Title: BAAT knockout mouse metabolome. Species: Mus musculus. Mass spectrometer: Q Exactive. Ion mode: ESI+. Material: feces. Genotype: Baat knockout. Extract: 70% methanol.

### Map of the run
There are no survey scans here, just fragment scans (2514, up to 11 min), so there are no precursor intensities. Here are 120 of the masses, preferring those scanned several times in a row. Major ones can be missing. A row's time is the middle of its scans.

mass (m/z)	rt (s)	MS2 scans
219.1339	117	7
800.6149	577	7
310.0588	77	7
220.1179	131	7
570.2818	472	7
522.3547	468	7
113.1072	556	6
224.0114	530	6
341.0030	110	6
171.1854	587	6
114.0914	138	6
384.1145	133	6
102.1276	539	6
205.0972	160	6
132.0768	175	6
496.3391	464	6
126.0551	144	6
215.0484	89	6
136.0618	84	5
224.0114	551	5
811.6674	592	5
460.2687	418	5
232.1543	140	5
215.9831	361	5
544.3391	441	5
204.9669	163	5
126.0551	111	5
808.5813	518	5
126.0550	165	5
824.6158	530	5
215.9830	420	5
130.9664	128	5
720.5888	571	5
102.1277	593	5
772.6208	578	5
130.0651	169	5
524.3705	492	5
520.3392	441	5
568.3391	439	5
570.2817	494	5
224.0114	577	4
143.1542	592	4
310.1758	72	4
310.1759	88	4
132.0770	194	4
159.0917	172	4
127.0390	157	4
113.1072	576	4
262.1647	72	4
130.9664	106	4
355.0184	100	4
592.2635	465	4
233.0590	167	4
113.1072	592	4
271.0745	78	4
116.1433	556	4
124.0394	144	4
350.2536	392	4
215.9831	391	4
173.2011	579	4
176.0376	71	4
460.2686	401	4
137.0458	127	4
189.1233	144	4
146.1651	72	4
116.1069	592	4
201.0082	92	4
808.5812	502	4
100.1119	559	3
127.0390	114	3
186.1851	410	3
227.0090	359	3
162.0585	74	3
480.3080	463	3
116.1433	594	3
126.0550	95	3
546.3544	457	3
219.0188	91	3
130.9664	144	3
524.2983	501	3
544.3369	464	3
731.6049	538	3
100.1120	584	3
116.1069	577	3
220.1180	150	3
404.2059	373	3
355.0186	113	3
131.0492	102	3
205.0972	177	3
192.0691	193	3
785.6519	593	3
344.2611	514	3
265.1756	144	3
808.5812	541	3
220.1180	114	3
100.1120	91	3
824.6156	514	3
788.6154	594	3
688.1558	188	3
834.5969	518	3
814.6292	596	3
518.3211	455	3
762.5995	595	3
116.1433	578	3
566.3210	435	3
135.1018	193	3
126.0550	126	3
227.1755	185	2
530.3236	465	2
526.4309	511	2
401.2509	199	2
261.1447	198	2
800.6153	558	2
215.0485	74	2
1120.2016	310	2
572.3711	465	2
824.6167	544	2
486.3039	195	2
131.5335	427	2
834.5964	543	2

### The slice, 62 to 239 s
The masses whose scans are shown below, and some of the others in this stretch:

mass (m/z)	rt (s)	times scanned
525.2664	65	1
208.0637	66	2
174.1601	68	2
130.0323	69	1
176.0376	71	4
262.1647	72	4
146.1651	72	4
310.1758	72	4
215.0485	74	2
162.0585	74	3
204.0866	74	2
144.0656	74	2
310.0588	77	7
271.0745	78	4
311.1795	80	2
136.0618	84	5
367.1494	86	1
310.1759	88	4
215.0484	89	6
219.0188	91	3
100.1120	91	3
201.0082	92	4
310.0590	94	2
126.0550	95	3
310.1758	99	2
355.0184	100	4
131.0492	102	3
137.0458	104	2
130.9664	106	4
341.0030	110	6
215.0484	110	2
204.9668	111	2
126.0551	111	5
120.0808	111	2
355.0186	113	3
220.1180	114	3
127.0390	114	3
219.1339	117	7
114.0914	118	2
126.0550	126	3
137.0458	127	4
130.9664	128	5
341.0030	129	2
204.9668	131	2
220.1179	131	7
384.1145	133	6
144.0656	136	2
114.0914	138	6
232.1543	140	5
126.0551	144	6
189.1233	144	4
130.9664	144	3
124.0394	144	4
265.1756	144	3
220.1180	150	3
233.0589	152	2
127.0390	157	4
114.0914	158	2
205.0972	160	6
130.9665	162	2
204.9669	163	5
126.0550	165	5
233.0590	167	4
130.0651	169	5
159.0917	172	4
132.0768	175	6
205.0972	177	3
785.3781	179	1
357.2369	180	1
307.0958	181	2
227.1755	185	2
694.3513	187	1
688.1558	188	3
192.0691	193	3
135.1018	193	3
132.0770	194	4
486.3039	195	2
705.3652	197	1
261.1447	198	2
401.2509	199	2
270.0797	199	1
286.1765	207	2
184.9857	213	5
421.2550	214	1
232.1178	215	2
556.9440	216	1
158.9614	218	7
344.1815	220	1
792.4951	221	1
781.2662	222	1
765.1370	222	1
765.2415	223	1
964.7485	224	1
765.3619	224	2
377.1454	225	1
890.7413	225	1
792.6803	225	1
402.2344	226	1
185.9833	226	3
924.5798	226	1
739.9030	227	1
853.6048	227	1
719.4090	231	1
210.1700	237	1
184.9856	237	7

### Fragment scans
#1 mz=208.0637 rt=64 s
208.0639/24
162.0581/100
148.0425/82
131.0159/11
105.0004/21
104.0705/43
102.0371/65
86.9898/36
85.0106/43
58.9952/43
C7H14NO4S+; most likely C7H13NO4S as [M+H]+. No structure assigned. Class: Carboxylic acids and derivatives.
Ranked candidates for C7H13NO4S [M+H]+: 0.21 CC(CC(=O)O)NC(CS)C(=O)O (in silico) | 0.03 COC(=O)C(C)NC(CS)C(=O)O (in silico) | 0.76 not listed
Annotated peaks: m/z 58.9952 C2H3S+ | m/z 85.0106 C4H5S+ | m/z 86.9898 C3H3OS+ | m/z 102.0371 C4H8NS+ | m/z 104.0705 C4H10NO2+ | m/z 105.0004 C3H5O2S+ | m/z 131.0159 C5H7O2S+ loss of C2H7NO2 | m/z 148.0425 C5H10NO2S+ loss of C2H4O2 | m/z 162.0581 C6H12NO2S+ loss of CH2O2 | m/z 208.0639 C7H14NO4S+ precursor

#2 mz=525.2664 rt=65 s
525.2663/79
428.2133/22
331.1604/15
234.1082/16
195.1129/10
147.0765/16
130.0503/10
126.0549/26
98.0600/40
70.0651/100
C23H37N6O8+; most likely C23H36N6O8 as [M+H]+. No structure assigned. Class: Polypeptides.
Ranked candidates for C23H36N6O8 [M+H]+: 0.22 NC(=O)CCC(NC(=O)C(CO)NC(=O)C1CCCN1C(=O)C1CCCN1C(=O)C1CCCN1)C(=O)O (in silico) | 0.78 not listed
Annotated peaks: m/z 70.0651 C4H8N+ | m/z 98.0600 C5H8NO+ | m/z 126.0549 C6H8NO2+ | m/z 130.0503 C5H8NO3+ | m/z 147.0765 C5H11N2O3+ | m/z 195.1129 C10H15N2O2+ | m/z 234.1082 C8H16N3O5+ | m/z 331.1604 C13H23N4O6+ | m/z 428.2133 C18H30N5O7+ loss of C5H7NO | m/z 525.2663 C23H37N6O8+ precursor

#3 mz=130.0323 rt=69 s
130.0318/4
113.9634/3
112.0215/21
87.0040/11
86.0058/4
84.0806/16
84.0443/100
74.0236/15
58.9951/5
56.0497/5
Ion formula C5H8NOS+; adduct and structure open. May be an in-source fragment.
Annotated peaks: m/z 56.0497 C3H6N+ loss of C2H2OS | m/z 58.9951 C2H3S+ loss of C3H5NO | m/z 84.0443 C4H6NO+ loss of CH2S | m/z 112.0215 C5H6NS+ loss of H2O | m/z 130.0318 C5H8NOS+ precursor

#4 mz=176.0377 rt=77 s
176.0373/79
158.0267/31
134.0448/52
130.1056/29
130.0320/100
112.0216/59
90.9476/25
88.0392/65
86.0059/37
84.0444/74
Ion formula C6H10NO3S+; adduct and structure open. Class: Carboxylic acids and derivatives. A better scan would help confirm this.
Annotated peaks: m/z 84.0444 C4H6NO+ loss of C2H4O2S | m/z 86.0059 C3H4NS+ loss of C3H6O3 | m/z 88.0392 C3H6NO2+ loss of C3H4OS | m/z 112.0216 C5H6NS+ loss of CH2O2 + H2O | m/z 130.0320 C5H8NOS+ loss of CH2O2 | m/z 158.0267 C6H8NO2S+ loss of H2O | m/z 176.0373 C6H10NO3S+ precursor

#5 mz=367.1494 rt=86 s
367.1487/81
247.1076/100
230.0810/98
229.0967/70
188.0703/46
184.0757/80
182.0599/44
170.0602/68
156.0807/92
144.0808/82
Formula C17H22N2O7 ([M+H]+), rings plus double bonds: 8. No structure assigned.
Annotated peaks: m/z 144.0808 C10H10N+ | m/z 156.0807 C11H10N+ | m/z 170.0602 C11H8NO+ | m/z 182.0599 C12H8NO+ | m/z 184.0757 C12H10NO+ | m/z 188.0703 C11H10NO2+ | m/z 229.0967 C13H13N2O2+ | m/z 230.0810 C13H12NO3+ | m/z 247.1076 C13H15N2O3+ | m/z 367.1487 C17H23N2O7+ precursor

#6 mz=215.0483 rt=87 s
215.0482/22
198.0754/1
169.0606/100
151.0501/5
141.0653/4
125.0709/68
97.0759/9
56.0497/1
Ion formula probably C8H11N2O3S+.
Annotated peaks: m/z 97.0759 C5H9N2+ | m/z 125.0709 C6H9N2O+ loss of C2H2O2S | m/z 141.0653 C6H9N2O2+ loss of C2H2OS | m/z 151.0501 C7H7N2O2+ loss of CH4OS | m/z 169.0606 C7H9N2O3+ loss of CH2S | m/z 215.0482 C8H11N2O3S+ precursor

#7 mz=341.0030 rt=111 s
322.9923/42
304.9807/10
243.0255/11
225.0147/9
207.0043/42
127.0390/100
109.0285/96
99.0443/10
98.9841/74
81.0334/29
C6H15O12P2+; most likely C6H14O12P2 as [M+H]+. No structure assigned. Class: Organooxygen compounds.
Ranked candidates for C6H14O12P2 [M+H]+: 0.16 1,6-di-O-phosphono-fructose, O=C(COP(=O)(O)O)C(O)C(O)C(O)COP(=O)(O)O | 0.14 Fosfructose, O=P(O)(O)OCC1OC(O)(COP(=O)(O)O)C(O)C1O | 0.09 1D-Myo-inositol 1,3-bisphosphate, O=P(O)(O)OC1C(O)C(O)C(O)C(OP(=O)(O)O)C1O | 0.07 Glucose-1,6-diphosphate, O=P(O)(O)OCC1OC(OP(=O)(O)O)C(O)C(O)C1O | 0.04 O=P(O)(O)OCC1OC(O)C(OP(=O)(O)O)C(O)C1O (in silico) | 0.50 not listed
Annotated peaks: m/z 81.0334 C5H5O+ | m/z 98.9841 H4O4P+ | m/z 99.0443 C5H7O2+ | m/z 109.0285 C6H5O2+ | m/z 127.0390 C6H7O3+ | m/z 243.0255 C6H12O8P+ loss of H3PO4 | m/z 304.9807 C6H11O10P2+ loss of 2 H2O | m/z 322.9923 C6H13O11P2+ loss of H2O

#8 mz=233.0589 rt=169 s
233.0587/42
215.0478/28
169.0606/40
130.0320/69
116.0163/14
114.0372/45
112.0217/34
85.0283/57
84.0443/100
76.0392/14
Ion formula C8H13N2O4S+; adduct and structure open. Class: Carboxylic acids and derivatives.
Annotated peaks: m/z 76.0392 C2H6NO2+ | m/z 84.0443 C4H6NO+ | m/z 85.0283 C4H5O2+ | m/z 112.0217 C5H6NS+ | m/z 114.0372 C5H8NS+ | m/z 116.0163 C4H6NOS+ | m/z 130.0320 C5H8NOS+ | m/z 169.0606 C7H9N2O3+ loss of CH4OS | m/z 215.0478 C8H11N2O3S+ loss of H2O | m/z 233.0587 C8H13N2O4S+ precursor

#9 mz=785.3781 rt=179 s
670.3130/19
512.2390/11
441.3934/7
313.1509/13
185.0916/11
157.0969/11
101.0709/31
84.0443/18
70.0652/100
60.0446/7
Low-mass fragments fit 157.0969 C7H13N2O2+, 101.0709 C4H9N2O+, 84.0443 C4H6NO+, 70.0652 C4H8N+, 60.0446 C2H6NO+. Often a marker: 84.0443 (glutamate or glutamine fragment), 70.0652 (proline immonium); isomers are possible. No confident formula. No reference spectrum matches.

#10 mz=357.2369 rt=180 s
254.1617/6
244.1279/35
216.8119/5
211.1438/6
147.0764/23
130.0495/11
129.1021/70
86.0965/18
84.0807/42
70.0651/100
Low-mass fragments fit 147.0764 C5H11N2O3+, 130.0495 C5H8NO3+, 129.1021 C6H13N2O+, 86.0965 C5H12N+, 84.0807 C5H10N+, 70.0651 C4H8N+. Often a marker: 86.0965 (leucine or isoleucine immonium), 84.0807 (lysine or pipecolate immonium), 70.0651 (proline immonium); isomers are possible. Candidate ion formulas, none certain: C18H33N2O5+, score 0.19. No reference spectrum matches.

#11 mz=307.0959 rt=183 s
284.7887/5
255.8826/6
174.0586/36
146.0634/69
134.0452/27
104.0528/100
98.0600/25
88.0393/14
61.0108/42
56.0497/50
C11H19N2O6S+; most likely C11H18N2O6S as [M+H]+. No structure assigned. Class: Carboxylic acids and derivatives.
Ranked candidates for C11H18N2O6S [M+H]+: 0.23 CSCCC(NC(C)=O)C(=O)NC(CC(=O)O)C(=O)O (in silico) | 0.77 not listed
Annotated peaks: m/z 56.0497 C3H6N+ | m/z 61.0108 C2H5S+ | m/z 88.0393 C3H6NO2+ | m/z 98.0600 C5H8NO+ | m/z 104.0528 C4H10NS+ | m/z 134.0452 C4H8NO4+ | m/z 146.0634 C6H12NOS+ | m/z 174.0586 C7H12NO2S+

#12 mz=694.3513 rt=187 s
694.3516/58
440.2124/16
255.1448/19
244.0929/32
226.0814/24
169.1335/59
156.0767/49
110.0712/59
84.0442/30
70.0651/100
Ion C36H46F2N7O5+; neutral C36H45F2N7O5, RDBE 17; structure open.
Annotated peaks: m/z 70.0651 C4H8N+ | m/z 84.0442 C4H6NO+ | m/z 110.0712 C5H8N3+ | m/z 156.0767 C6H10N3O2+ | m/z 169.1335 C9H17N2O+ | m/z 226.0814 C9H12N3O4+ | m/z 255.1448 C11H19N4O3+ | m/z 694.3516 C36H46F2N7O5+ precursor

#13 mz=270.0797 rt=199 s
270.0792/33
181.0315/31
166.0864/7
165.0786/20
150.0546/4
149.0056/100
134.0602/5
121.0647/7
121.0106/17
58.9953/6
C12H16NO4S+; most likely C12H15NO4S as [M+H]+. No structure assigned. Class: Carboxylic acids and derivatives.
Ranked candidates for C12H15NO4S [M+H]+: 0.15 COc1cc(CC2NC(C(=O)O)CS2)ccc1O (in silico) | 0.85 not listed
Annotated peaks: m/z 58.9953 C2H3S+ | m/z 121.0106 C7H5S+ | m/z 121.0647 C8H9O+ | m/z 134.0602 C8H8NO+ | m/z 149.0056 C8H5OS+ | m/z 150.0546 C8H8NO2+ | m/z 165.0786 C9H11NO2+• | m/z 166.0864 C9H12NO2+ | m/z 181.0315 C9H9O2S+ loss of C3H7NO2 | m/z 270.0792 C12H16NO4S+ precursor

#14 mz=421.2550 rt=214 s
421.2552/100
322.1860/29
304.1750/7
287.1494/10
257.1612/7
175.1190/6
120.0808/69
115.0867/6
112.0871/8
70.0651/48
C20H33N6O4+; most likely C20H32N6O4 as [M+H]+. No structure assigned. Class: Polypeptides.
Ranked candidates for C20H32N6O4 [M+H]+: 0.48 Phe-Arg-Val, CC(C)C(NC(=O)C(CCCN=C(N)N)NC(=O)C(N)Cc1ccccc1)C(=O)O | 0.52 not listed
Annotated peaks: m/z 70.0651 C4H8N+ | m/z 112.0871 C5H10N3+ | m/z 115.0867 C5H11N2O+ | m/z 120.0808 C8H10N+ | m/z 175.1190 C6H15N4O2+ | m/z 257.1612 C11H21N4O3+ | m/z 287.1494 C15H19N4O2+ | m/z 322.1860 C15H24N5O3+ loss of C5H9NO | m/z 421.2552 C20H33N6O4+ precursor

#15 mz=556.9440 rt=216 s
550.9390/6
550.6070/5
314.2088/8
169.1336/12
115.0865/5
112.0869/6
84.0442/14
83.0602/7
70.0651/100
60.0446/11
Low-mass fragments fit 169.1336 C9H17N2O+, 115.0865 C5H11N2O+, 112.0869 C5H10N3+, 84.0442 C4H6NO+, 83.0602 C4H7N2+, 70.0651 C4H8N+, 60.0446 C2H6NO+. Often a marker: 70.0651 (proline immonium); isomers are possible. No confident formula. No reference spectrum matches.

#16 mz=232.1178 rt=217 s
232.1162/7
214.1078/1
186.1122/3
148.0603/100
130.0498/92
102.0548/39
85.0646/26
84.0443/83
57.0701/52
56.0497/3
C10H18NO5+; most likely C10H17NO5 as [M+H]+. No structure assigned. Class: Carboxylic acids and derivatives.
Ranked candidates for C10H17NO5 [M+H]+: 0.32 CC(C)CC(=O)NC(CCC(=O)O)C(=O)O | 0.03 Glu-C5:0, CCCCC(=O)NC(CCC(=O)O)C(=O)O (in silico) | 0.65 not listed
Annotated peaks: m/z 57.0701 C4H9+ | m/z 84.0443 C4H6NO+ | m/z 85.0646 C5H9O+ | m/z 102.0548 C4H8NO2+ | m/z 130.0498 C5H8NO3+ | m/z 148.0603 C5H10NO4+ loss of C5H8O | m/z 232.1162 C10H18NO5+ precursor

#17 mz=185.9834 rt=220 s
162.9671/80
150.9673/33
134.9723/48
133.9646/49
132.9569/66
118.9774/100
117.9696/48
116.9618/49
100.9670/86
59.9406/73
Likely inorganic or metal-containing ion.

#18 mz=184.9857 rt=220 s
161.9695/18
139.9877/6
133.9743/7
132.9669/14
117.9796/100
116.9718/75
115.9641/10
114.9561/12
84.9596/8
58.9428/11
Likely inorganic or metal-containing ion.

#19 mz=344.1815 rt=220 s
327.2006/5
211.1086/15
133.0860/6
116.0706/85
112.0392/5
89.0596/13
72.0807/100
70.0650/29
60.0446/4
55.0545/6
C15H26N3O6+; most likely C15H25N3O6 as [M+H]+. No structure assigned. Class: Carboxylic acids and derivatives.
Annotated peaks: m/z 55.0545 C4H7+ | m/z 60.0446 C2H6NO+ | m/z 70.0650 C4H8N+ | m/z 72.0807 C4H10N+ | m/z 89.0596 C4H9O2+ | m/z 112.0392 C5H6NO2+ | m/z 116.0706 C5H10NO2+ | m/z 133.0860 C6H13O3+

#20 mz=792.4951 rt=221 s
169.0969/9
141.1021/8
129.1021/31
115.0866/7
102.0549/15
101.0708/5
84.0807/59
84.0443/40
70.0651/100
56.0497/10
Low-mass fragments fit 169.0969 C8H13N2O2+, 141.1021 C7H13N2O+, 129.1021 C6H13N2O+, 115.0866 C5H11N2O+, 102.0549 C4H8NO2+, 101.0708 C4H9N2O+, 84.0807 C5H10N+, 84.0443 C4H6NO+, 70.0651 C4H8N+, 56.0497 C3H6N+. Often a marker: 84.0807 (lysine or pipecolate immonium), 84.0443 (glutamate or glutamine fragment), 70.0651 (proline immonium); isomers are possible. No confident formula. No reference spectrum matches.

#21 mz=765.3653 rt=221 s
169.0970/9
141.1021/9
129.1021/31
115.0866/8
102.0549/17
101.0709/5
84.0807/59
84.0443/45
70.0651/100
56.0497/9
Low-mass fragments fit 169.0970 C8H13N2O2+, 141.1021 C7H13N2O+, 129.1021 C6H13N2O+, 115.0866 C5H11N2O+, 102.0549 C4H8NO2+, 101.0709 C4H9N2O+, 84.0807 C5H10N+, 84.0443 C4H6NO+, 70.0651 C4H8N+, 56.0497 C3H6N+. Often a marker: 84.0807 (lysine or pipecolate immonium), 84.0443 (glutamate or glutamine fragment), 70.0651 (proline immonium); isomers are possible. No confident formula. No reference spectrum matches.

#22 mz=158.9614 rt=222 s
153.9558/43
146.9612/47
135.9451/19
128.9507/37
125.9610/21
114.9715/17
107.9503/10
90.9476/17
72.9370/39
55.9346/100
Likely salt cluster ion.

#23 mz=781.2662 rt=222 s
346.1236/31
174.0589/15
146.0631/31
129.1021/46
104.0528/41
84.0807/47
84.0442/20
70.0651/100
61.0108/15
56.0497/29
Low-mass fragments fit 129.1021 C6H13N2O+, 84.0807 C5H10N+, 84.0442 C4H6NO+, 70.0651 C4H8N+, 56.0497 C3H6N+. Often a marker: 84.0807 (lysine or pipecolate immonium), 84.0442 (glutamate or glutamine fragment), 70.0651 (proline immonium); isomers are possible. No confident formula. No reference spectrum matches.

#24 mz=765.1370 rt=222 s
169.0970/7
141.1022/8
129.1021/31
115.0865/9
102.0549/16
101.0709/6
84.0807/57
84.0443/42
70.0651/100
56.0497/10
Low-mass fragments fit 169.0970 C8H13N2O2+, 141.1022 C7H13N2O+, 129.1021 C6H13N2O+, 115.0865 C5H11N2O+, 102.0549 C4H8NO2+, 101.0709 C4H9N2O+, 84.0807 C5H10N+, 84.0443 C4H6NO+, 70.0651 C4H8N+, 56.0497 C3H6N+. Often a marker: 84.0807 (lysine or pipecolate immonium), 84.0443 (glutamate or glutamine fragment), 70.0651 (proline immonium); isomers are possible. No confident formula. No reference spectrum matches.

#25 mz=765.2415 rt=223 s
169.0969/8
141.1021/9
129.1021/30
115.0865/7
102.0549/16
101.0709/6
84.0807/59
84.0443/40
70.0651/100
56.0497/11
Low-mass fragments fit 169.0969 C8H13N2O2+, 141.1021 C7H13N2O+, 129.1021 C6H13N2O+, 115.0865 C5H11N2O+, 102.0549 C4H8NO2+, 101.0709 C4H9N2O+, 84.0807 C5H10N+, 84.0443 C4H6NO+, 70.0651 C4H8N+, 56.0497 C3H6N+. Often a marker: 84.0807 (lysine or pipecolate immonium), 84.0443 (glutamate or glutamine fragment), 70.0651 (proline immonium); isomers are possible. No confident formula. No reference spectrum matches.

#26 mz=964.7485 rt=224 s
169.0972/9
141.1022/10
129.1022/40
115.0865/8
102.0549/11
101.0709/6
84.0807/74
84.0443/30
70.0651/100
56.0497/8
Low-mass fragments fit 169.0972 C8H13N2O2+, 141.1022 C7H13N2O+, 129.1022 C6H13N2O+, 115.0865 C5H11N2O+, 102.0549 C4H8NO2+, 101.0709 C4H9N2O+, 84.0807 C5H10N+, 84.0443 C4H6NO+, 70.0651 C4H8N+, 56.0497 C3H6N+. Often a marker: 84.0807 (lysine or pipecolate immonium), 84.0443 (glutamate or glutamine fragment), 70.0651 (proline immonium); isomers are possible. No confident formula. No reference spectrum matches.

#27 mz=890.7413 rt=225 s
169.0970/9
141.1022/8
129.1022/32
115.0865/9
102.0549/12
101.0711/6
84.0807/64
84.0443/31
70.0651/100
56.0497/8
Low-mass fragments fit 169.0970 C8H13N2O2+, 141.1022 C7H13N2O+, 129.1022 C6H13N2O+, 115.0865 C5H11N2O+, 102.0549 C4H8NO2+, 101.0711 C4H9N2O+, 84.0807 C5H10N+, 84.0443 C4H6NO+, 70.0651 C4H8N+, 56.0497 C3H6N+. Often a marker: 84.0807 (lysine or pipecolate immonium), 84.0443 (glutamate or glutamine fragment), 70.0651 (proline immonium); isomers are possible. No confident formula. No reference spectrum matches.

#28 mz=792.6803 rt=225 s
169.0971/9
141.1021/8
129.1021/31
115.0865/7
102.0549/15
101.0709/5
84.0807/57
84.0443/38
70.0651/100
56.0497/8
Low-mass fragments fit 169.0971 C8H13N2O2+, 141.1021 C7H13N2O+, 129.1021 C6H13N2O+, 115.0865 C5H11N2O+, 102.0549 C4H8NO2+, 101.0709 C4H9N2O+, 84.0807 C5H10N+, 84.0443 C4H6NO+, 70.0651 C4H8N+, 56.0497 C3H6N+. Often a marker: 84.0807 (lysine or pipecolate immonium), 84.0443 (glutamate or glutamine fragment), 70.0651 (proline immonium); isomers are possible. No confident formula. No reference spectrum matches.

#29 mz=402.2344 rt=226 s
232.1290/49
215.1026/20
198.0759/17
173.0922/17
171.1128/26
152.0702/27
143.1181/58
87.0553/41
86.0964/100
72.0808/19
C17H32N5O6+; most likely C17H31N5O6 as [M+H]+. No structure assigned. Class: Polypeptides.
Ranked candidates for C17H31N5O6 [M+H]+: 0.09 CCC(C)C(NC(=O)CN)C(=O)NC(CC(N)=O)C(=O)NC(C(=O)O)C(C)C (in silico) | 0.05 CC(C)CC(NC(=O)CN)C(=O)NC(CC(N)=O)C(=O)NC(C(=O)O)C(C)C (in silico) | 0.86 not listed
Annotated peaks: m/z 72.0808 C4H10N+ | m/z 86.0964 C5H12N+ | m/z 87.0553 C3H7N2O+ | m/z 143.1181 C7H15N2O+ | m/z 152.0702 C8H10NO2+ | m/z 171.1128 C8H15N2O2+ | m/z 173.0922 C7H13N2O3+ | m/z 198.0759 C9H12NO4+ | m/z 215.1026 C9H15N2O4+ | m/z 232.1290 C9H18N3O4+

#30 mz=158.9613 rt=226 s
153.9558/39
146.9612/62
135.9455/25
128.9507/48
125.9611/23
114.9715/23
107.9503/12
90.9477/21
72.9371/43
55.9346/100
Likely salt cluster ion.

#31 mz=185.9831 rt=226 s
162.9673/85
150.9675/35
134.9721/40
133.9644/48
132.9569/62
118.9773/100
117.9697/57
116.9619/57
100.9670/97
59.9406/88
Likely inorganic or metal-containing ion.

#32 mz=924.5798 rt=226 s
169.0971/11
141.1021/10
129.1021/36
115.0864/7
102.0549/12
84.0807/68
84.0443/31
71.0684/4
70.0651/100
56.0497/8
Low-mass fragments fit 169.0971 C8H13N2O2+, 141.1021 C7H13N2O+, 129.1021 C6H13N2O+, 115.0864 C5H11N2O+, 102.0549 C4H8NO2+, 84.0807 C5H10N+, 84.0443 C4H6NO+, 70.0651 C4H8N+, 56.0497 C3H6N+. Often a marker: 84.0807 (lysine or pipecolate immonium), 84.0443 (glutamate or glutamine fragment), 70.0651 (proline immonium); isomers are possible. No confident formula. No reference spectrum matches.

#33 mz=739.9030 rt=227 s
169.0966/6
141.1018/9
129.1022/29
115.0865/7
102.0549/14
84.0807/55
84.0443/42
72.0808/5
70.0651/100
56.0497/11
Low-mass fragments fit 141.1018 C7H13N2O+, 129.1022 C6H13N2O+, 115.0865 C5H11N2O+, 102.0549 C4H8NO2+, 84.0807 C5H10N+, 84.0443 C4H6NO+, 72.0808 C4H10N+, 70.0651 C4H8N+, 56.0497 C3H6N+. Often a marker: 84.0807 (lysine or pipecolate immonium), 84.0443 (glutamate or glutamine fragment), 70.0651 (proline immonium); isomers are possible. No confident formula. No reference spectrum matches.

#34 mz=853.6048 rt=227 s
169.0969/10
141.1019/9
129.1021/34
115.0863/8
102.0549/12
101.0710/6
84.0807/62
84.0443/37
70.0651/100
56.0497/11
Low-mass fragments fit 169.0969 C8H13N2O2+, 141.1019 C7H13N2O+, 129.1021 C6H13N2O+, 115.0863 C5H11N2O+, 102.0549 C4H8NO2+, 101.0710 C4H9N2O+, 84.0807 C5H10N+, 84.0443 C4H6NO+, 70.0651 C4H8N+, 56.0497 C3H6N+. Often a marker: 84.0807 (lysine or pipecolate immonium), 84.0443 (glutamate or glutamine fragment), 70.0651 (proline immonium); isomers are possible. No confident formula. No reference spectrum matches.

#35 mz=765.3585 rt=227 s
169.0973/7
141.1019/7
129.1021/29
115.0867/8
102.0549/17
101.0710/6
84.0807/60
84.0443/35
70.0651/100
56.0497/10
Ion formula probably C42H49N6O8+.
Annotated peaks: m/z 56.0497 C3H6N+ | m/z 70.0651 C4H8N+ | m/z 84.0443 C4H6NO+ | m/z 84.0807 C5H10N+ | m/z 101.0710 C4H9N2O+ | m/z 102.0549 C4H8NO2+ | m/z 115.0867 C5H11N2O+ | m/z 129.1021 C6H13N2O+ | m/z 141.1019 C7H13N2O+ | m/z 169.0973 C8H13N2O2+

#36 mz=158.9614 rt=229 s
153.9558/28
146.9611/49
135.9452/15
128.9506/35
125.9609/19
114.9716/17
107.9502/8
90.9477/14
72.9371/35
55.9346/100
Likely salt cluster ion.

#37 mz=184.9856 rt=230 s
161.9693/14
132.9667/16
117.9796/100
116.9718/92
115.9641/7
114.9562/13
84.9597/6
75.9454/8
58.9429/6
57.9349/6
Likely inorganic or metal-containing ion.

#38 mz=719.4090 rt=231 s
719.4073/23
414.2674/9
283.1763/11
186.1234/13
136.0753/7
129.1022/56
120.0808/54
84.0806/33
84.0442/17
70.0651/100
Low-mass fragments fit 136.0753 C8H10NO+, 129.1022 C6H13N2O+, 120.0808 C8H10N+, 84.0806 C5H10N+, 84.0442 C4H6NO+, 70.0651 C4H8N+. Often a marker: 120.0808 (phenylalanine immonium), 84.0806 (lysine or pipecolate immonium), 84.0442 (glutamate or glutamine fragment); isomers are possible. No confident formula. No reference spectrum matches.

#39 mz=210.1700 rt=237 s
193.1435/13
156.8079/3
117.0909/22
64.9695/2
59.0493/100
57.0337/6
C9H24NO4+; most likely C9H20O4 as [M+NH4]+. No structure assigned. Class: Organooxygen compounds.
Ranked candidates for C9H20O4 [M+NH4]+: 0.14 1-[2-(2-hydroxypropoxy)propoxy]propan-2-ol, CC(O)COCC(C)OCC(C)O | 0.12 3-[3-(3-hydroxypropoxy)propoxy]propan-1-ol, OCCCOCCCOCCCO | 0.07 2-[2-(2-hydroxypropoxy)propoxy]propan-1-ol, CC(O)COC(C)COC(C)CO | 0.67 not listed
Annotated peaks: m/z 57.0337 C3H5O+ | m/z 59.0493 C3H7O+ | m/z 117.0909 C6H13O2+ | m/z 193.1435 C9H21O4+ loss of NH3

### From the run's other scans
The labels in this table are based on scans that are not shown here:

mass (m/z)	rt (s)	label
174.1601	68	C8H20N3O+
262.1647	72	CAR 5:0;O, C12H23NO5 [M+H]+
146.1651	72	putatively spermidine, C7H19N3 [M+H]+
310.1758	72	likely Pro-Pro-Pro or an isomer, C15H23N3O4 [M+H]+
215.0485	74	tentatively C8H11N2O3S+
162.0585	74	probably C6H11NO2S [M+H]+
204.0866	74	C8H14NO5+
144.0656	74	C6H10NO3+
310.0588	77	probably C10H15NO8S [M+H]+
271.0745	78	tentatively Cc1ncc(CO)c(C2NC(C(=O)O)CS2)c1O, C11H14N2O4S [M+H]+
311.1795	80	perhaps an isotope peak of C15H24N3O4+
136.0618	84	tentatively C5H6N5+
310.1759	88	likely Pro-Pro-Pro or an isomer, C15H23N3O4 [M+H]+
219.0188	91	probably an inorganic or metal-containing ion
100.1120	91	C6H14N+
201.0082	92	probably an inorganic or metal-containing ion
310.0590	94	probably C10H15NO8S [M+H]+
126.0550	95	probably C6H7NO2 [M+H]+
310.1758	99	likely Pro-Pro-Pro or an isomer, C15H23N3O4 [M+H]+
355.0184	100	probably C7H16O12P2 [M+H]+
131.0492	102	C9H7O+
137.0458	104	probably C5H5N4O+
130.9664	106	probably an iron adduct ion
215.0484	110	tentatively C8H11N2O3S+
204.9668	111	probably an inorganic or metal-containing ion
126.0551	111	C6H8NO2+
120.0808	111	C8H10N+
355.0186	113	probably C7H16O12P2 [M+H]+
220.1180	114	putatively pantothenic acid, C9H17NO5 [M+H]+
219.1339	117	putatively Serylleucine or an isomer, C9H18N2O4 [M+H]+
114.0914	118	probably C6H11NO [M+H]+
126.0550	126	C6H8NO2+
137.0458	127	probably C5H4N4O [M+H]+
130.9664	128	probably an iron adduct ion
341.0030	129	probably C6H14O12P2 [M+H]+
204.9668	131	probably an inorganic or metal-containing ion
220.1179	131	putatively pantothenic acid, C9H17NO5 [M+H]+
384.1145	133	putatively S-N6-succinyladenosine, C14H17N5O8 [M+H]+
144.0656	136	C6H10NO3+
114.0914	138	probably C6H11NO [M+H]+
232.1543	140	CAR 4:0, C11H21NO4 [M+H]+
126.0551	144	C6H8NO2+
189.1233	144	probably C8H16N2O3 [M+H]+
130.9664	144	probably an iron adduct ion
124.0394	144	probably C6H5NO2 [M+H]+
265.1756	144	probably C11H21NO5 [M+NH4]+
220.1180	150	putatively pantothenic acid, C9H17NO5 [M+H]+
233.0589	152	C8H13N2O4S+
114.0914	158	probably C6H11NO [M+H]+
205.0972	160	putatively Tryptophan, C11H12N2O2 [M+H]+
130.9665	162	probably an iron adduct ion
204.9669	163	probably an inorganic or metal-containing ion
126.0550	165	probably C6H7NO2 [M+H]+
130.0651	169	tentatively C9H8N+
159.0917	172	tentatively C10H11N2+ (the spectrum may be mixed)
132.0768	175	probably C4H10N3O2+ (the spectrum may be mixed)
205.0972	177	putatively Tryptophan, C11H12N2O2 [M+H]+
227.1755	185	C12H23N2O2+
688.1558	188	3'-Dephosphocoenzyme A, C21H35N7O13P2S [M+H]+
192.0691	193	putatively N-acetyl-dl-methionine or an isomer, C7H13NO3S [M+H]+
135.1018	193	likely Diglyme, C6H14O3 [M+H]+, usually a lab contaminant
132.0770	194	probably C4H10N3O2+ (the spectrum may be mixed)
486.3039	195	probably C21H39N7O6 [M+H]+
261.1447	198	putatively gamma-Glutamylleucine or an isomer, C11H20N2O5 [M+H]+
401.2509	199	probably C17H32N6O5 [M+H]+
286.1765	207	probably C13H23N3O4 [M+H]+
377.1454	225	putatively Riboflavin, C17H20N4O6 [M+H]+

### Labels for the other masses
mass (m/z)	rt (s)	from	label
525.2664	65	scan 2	probably C23H36N6O8 [M+H]+
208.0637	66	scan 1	probably C7H13NO4S [M+H]+
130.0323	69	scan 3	probably C5H8NOS+
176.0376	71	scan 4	probably C6H10NO3S+
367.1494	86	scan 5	probably C17H22N2O7 [M+H]+
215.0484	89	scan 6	tentatively C8H11N2O3S+
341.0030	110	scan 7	probably C6H14O12P2 [M+H]+
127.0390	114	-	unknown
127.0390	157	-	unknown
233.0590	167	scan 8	C8H13N2O4S+
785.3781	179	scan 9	unknown
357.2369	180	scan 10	unknown
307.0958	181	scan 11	probably C11H18N2O6S [M+H]+
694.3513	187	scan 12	C36H46F2N7O5+
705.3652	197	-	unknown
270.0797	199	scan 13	probably C12H15NO4S [M+H]+
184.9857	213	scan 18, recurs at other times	probably an inorganic or metal-containing ion (perhaps background, or a peak's tail)
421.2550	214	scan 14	probably C20H32N6O4 [M+H]+
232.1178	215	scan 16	probably C10H17NO5 [M+H]+
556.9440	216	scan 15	unknown
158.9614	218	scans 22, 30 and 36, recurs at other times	probably a salt cluster ion (perhaps background, or a peak's tail)
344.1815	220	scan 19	probably C15H25N3O6 [M+H]+
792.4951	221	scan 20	unknown
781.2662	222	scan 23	unknown
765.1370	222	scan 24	unknown
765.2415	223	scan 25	unknown
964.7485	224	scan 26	unknown
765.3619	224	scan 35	tentatively C42H49N6O8+
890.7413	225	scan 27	unknown
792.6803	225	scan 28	unknown
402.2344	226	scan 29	probably C17H31N5O6 [M+H]+
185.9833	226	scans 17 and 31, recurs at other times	probably an inorganic or metal-containing ion (perhaps background, or a peak's tail)
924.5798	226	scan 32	unknown
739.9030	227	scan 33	unknown
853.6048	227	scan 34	unknown
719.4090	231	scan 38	unknown
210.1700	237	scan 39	probably C9H20O4 [M+NH4]+
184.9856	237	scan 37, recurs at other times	probably an inorganic or metal-containing ion (perhaps background, or a peak's tail)